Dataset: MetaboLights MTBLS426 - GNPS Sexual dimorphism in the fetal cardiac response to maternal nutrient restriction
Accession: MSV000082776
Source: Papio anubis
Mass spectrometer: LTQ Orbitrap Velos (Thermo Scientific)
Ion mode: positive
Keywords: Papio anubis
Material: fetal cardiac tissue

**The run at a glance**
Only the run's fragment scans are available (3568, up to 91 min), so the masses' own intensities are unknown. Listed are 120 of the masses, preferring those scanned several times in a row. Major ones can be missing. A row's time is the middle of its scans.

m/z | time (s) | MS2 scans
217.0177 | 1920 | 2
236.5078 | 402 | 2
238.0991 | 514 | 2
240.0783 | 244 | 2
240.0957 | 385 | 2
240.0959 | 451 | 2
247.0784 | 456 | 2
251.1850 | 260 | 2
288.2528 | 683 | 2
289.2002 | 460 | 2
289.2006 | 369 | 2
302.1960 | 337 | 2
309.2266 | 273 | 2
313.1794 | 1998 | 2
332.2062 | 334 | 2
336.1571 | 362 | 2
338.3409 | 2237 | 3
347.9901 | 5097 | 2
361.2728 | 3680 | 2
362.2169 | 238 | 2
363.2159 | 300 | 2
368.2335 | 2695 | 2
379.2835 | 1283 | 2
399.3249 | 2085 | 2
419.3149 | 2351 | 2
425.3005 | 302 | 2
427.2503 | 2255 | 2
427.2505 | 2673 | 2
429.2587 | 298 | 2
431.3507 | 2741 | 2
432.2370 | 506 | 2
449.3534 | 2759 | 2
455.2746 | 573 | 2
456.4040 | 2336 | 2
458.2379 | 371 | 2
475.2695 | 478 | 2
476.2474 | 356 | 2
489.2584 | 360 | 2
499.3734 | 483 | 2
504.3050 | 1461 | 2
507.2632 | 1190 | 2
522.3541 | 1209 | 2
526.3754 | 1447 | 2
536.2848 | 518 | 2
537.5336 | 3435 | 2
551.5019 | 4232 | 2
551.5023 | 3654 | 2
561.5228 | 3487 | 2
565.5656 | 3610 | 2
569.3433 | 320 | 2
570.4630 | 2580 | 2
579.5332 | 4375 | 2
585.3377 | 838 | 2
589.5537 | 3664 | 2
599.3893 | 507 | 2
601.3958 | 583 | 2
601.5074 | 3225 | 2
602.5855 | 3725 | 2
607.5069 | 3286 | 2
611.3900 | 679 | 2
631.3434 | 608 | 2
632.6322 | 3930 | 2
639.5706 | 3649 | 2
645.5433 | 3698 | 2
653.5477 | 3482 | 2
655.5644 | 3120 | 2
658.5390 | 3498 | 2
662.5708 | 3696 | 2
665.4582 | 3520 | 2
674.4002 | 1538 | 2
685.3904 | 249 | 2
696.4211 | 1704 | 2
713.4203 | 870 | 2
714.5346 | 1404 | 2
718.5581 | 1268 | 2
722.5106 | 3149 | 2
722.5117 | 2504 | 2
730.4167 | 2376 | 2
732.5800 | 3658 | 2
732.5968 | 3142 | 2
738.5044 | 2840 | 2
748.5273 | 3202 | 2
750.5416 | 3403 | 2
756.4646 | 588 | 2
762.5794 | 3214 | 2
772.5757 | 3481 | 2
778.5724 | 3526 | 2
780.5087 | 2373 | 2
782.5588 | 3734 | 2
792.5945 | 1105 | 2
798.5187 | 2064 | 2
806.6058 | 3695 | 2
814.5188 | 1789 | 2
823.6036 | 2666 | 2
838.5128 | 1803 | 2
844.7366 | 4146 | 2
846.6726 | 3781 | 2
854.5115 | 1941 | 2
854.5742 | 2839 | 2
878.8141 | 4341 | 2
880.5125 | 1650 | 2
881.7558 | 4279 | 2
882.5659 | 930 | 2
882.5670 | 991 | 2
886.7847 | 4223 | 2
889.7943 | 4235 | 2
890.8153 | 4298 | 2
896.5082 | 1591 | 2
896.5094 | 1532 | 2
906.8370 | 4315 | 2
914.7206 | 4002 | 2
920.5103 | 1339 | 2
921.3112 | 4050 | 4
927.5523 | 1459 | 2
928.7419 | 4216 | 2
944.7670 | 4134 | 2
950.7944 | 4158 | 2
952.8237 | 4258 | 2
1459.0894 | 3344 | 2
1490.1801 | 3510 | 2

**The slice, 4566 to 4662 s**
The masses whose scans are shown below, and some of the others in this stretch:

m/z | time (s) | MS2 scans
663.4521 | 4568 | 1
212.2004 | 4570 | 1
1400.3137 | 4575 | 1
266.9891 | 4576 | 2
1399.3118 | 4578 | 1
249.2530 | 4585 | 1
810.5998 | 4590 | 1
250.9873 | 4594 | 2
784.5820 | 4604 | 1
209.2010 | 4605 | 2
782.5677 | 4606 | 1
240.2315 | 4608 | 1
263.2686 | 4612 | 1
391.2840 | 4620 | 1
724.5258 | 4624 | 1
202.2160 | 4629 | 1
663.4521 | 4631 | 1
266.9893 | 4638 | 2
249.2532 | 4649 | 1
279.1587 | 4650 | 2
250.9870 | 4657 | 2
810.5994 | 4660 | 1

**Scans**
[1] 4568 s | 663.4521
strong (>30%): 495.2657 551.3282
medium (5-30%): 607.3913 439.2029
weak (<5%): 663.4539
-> [M+H]+ of C42H63O4P, probably Tris(2,4-di-tert-butylphenyl)phosphate, CC(C)(C)c1ccc(OP(=O)(Oc2ccc(C(C)(C)C)cc2C(C)(C)C)Oc2ccc(C(C)(C)C)cc2C(C)(C)C)c(C(C)(C)C)c1. Likely class: Organic phosphoric acids and derivatives.
Peak formulas, by exact mass:
- 439.2029 C26H32O4P+
- 495.2657 C30H40O4P+
- 551.3282 C34H48O4P+
- 607.3913 C38H56O4P+
- 663.4539 C42H64O4P+ precursor
Ranked candidates for C42H63O4P [M+H]+:
- Tris(2,4-di-tert-butylphenyl)phosphate, CC(C)(C)c1ccc(OP(=O)(Oc2ccc(C(C)(C)C)cc2C(C)(C)C)Oc2ccc(C(C)(C)C)cc2C(C)(C)C)c(C(C)(C)C)c1, p=80%
- tris(3,5-ditert-butylphenyl) phosphate, CC(C)(C)c1cc(OP(=O)(Oc2cc(C(C)(C)C)cc(C(C)(C)C)c2)Oc2cc(C(C)(C)C)cc(C(C)(C)C)c2)cc(C(C)(C)C)c1, p=4%
- other, p=16%

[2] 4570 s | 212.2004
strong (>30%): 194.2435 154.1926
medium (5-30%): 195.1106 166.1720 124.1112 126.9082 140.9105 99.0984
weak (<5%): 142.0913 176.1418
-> Likely formula C13H25NO ([M+H]+, ion C13H26NO+). Some main peaks are unassigned, so the spectrum may be mixed.

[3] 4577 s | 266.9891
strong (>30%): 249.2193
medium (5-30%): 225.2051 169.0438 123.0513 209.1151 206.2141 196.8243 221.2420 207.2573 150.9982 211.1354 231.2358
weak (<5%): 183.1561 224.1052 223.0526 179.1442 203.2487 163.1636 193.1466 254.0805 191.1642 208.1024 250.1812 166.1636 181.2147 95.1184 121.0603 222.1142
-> Reads as inorganic or metal-containing ion. This scan alone may not settle the call.

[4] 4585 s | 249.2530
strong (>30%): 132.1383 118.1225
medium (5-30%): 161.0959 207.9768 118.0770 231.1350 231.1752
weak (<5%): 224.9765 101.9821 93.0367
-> Fragments with one fitting formula: 132.1383 C7H18NO+, 118.1225 C6H16NO+.

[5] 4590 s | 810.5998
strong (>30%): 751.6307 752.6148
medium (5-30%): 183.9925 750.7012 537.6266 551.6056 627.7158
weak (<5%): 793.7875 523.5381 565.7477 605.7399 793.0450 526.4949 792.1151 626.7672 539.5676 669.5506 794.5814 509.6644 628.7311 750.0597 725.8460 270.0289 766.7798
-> Best ion formula, uncertain: C46H85NO8P+.

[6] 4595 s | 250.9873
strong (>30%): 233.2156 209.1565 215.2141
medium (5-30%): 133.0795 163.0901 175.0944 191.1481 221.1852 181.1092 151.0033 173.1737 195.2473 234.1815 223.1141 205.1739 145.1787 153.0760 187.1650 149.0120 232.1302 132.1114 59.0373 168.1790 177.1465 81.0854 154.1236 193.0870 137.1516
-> Reads as inorganic or metal-containing ion. This scan alone may not settle the call.

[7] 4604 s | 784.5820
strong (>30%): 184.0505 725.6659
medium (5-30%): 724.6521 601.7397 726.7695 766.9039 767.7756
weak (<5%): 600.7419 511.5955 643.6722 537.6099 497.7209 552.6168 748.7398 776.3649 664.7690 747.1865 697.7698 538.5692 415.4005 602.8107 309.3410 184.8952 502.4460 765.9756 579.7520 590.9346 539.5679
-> Best ion formula, uncertain: C44H83NO8P+. This scan alone may not settle the call.

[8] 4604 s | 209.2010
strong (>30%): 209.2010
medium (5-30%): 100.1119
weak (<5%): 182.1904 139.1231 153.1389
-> Likely formula C13H24N2 ([M+H]+, ion C13H25N2+).
Peak formulas, by exact mass:
- 100.1119 C6H14N+
- 139.1231 C8H15N2+
- 153.1389 C9H17N2+
- 182.1904 C12H24N+
- 209.2010 C13H25N2+ precursor

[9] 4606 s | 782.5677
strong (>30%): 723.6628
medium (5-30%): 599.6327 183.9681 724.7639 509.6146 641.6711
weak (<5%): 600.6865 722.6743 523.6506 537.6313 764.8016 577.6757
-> Best ion formula, uncertain: C44H81NO8P+. Some main peaks are unassigned, so the spectrum may be mixed.

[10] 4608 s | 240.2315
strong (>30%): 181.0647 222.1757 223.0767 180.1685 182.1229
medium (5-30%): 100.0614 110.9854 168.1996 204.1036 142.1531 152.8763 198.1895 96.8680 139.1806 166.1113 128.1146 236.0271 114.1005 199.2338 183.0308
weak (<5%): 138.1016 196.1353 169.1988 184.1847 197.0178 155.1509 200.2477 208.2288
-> Best ion formula, uncertain: C15H30NO+. Some main peaks are unassigned, so the spectrum may be mixed.

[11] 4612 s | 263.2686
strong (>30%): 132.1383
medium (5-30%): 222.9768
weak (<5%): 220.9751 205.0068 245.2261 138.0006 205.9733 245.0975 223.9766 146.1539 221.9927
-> Best ion formula, uncertain: C14H35N2O2+.
Peak formulas, by exact mass:
- 132.1383 C7H18NO+

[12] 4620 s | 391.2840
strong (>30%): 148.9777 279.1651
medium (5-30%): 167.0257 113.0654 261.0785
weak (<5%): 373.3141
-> Best ion formula, uncertain: C24H39O4+. This scan alone may not settle the call. Some main peaks are unassigned, so the spectrum may be mixed.

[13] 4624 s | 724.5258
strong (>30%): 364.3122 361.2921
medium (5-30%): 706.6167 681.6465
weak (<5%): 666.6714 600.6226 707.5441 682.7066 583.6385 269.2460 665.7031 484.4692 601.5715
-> Ion formula C41H75NO7P+; adduct and structure open. This scan alone may not settle the call.

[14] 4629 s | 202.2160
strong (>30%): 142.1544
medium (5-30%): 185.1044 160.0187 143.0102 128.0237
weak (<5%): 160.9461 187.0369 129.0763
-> Best ion formula, uncertain: C12H28NO+. Some main peaks are unassigned, so the spectrum may be mixed.

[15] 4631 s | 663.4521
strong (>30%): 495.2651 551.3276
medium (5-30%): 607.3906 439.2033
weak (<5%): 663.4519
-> [M+H]+ of C42H63O4P, probably Tris(2,4-di-tert-butylphenyl)phosphate, CC(C)(C)c1ccc(OP(=O)(Oc2ccc(C(C)(C)C)cc2C(C)(C)C)Oc2ccc(C(C)(C)C)cc2C(C)(C)C)c(C(C)(C)C)c1.
Peak formulas, by exact mass:
- 439.2033 C26H32O4P+
- 495.2651 C30H40O4P+
- 551.3276 C34H48O4P+
- 607.3906 C38H56O4P+
- 663.4519 C42H64O4P+ precursor
Ranked candidates for C42H63O4P [M+H]+:
- Tris(2,4-di-tert-butylphenyl)phosphate, CC(C)(C)c1ccc(OP(=O)(Oc2ccc(C(C)(C)C)cc2C(C)(C)C)Oc2ccc(C(C)(C)C)cc2C(C)(C)C)c(C(C)(C)C)c1, p=80%
- tris(3,5-ditert-butylphenyl) phosphate, CC(C)(C)c1cc(OP(=O)(Oc2cc(C(C)(C)C)cc(C(C)(C)C)c2)Oc2cc(C(C)(C)C)cc(C(C)(C)C)c2)cc(C(C)(C)C)c1, p=4%
- other, p=16%

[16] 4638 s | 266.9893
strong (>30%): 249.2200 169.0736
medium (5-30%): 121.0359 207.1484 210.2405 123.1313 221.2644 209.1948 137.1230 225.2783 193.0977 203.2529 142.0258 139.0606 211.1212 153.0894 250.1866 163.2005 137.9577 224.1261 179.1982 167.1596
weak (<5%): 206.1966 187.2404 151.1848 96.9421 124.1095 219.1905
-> Reads as inorganic or metal-containing ion. This scan alone may not settle the call.

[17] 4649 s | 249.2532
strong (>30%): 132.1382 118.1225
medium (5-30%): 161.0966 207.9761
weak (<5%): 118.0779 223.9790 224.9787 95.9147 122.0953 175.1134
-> Fragments with one fitting formula: 132.1382 C7H18NO+, 118.1225 C6H16NO+.

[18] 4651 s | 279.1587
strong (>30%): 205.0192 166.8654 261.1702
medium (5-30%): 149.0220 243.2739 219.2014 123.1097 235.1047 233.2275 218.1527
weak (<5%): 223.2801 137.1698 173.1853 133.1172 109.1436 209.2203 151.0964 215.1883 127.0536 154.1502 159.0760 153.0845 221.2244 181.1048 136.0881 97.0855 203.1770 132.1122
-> Best ion formula, uncertain: C16H23O4+. This scan alone may not settle the call. Some main peaks are unassigned, so the spectrum may be mixed.

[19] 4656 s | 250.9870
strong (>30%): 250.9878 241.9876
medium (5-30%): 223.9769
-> Reads as inorganic or metal-containing ion.

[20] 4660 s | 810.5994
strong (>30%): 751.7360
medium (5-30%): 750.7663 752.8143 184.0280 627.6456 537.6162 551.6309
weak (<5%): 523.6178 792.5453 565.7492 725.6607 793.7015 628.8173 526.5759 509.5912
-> Best ion formula, uncertain: C46H85NO8P+. Some main peaks are unassigned, so the spectrum may be mixed.

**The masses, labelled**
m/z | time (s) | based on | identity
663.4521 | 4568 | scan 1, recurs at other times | likely Tris(2,4-di-tert-butylphenyl)phosphate, C42H63O4P [M+H]+, usually a lab contaminant (perhaps background, or a peak's tail)
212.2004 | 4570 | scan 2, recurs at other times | probably C13H25NO [M+H]+ (the spectrum may be mixed) (perhaps background, or a peak's tail)
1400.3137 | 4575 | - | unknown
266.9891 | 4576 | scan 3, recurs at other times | probably an inorganic or metal-containing ion (perhaps background, or a peak's tail)
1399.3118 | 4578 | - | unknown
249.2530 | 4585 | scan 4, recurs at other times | unknown (perhaps background, or a peak's tail)
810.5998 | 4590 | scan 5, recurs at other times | tentatively C46H85NO8P+ (perhaps background, or a peak's tail)
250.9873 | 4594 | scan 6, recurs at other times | probably an inorganic or metal-containing ion (perhaps background, or a peak's tail)
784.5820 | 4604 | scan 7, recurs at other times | tentatively C44H83NO8P+ (perhaps background, or a peak's tail)
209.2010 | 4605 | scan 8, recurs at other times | probably C13H24N2 [M+H]+ (perhaps background, or a peak's tail)
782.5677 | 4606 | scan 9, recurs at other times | tentatively C44H81NO8P+ (the spectrum may be mixed) (perhaps background, or a peak's tail)
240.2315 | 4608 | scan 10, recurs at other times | tentatively C15H30NO+ (the spectrum may be mixed) (perhaps background, or a peak's tail)
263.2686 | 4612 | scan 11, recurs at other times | tentatively C14H35N2O2+ (perhaps background, or a peak's tail)
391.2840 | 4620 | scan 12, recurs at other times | tentatively C24H39O4+ (the spectrum may be mixed) (perhaps background, or a peak's tail)
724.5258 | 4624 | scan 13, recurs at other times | probably C41H75NO7P+ (perhaps background, or a peak's tail)
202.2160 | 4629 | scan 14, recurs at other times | tentatively C12H28NO+ (the spectrum may be mixed) (perhaps background, or a peak's tail)
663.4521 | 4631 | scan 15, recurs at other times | likely Tris(2,4-di-tert-butylphenyl)phosphate, C42H63O4P [M+H]+, usually a lab contaminant (perhaps background, or a peak's tail)
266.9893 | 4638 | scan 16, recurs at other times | probably an inorganic or metal-containing ion (perhaps background, or a peak's tail)
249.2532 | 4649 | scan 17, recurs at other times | unknown (perhaps background, or a peak's tail)
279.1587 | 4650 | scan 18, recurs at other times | tentatively C16H23O4+ (the spectrum may be mixed) (perhaps background, or a peak's tail)
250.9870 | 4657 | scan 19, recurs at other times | probably an inorganic or metal-containing ion (perhaps background, or a peak's tail)
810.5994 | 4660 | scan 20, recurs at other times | tentatively C46H85NO8P+ (the spectrum may be mixed) (perhaps background, or a peak's tail)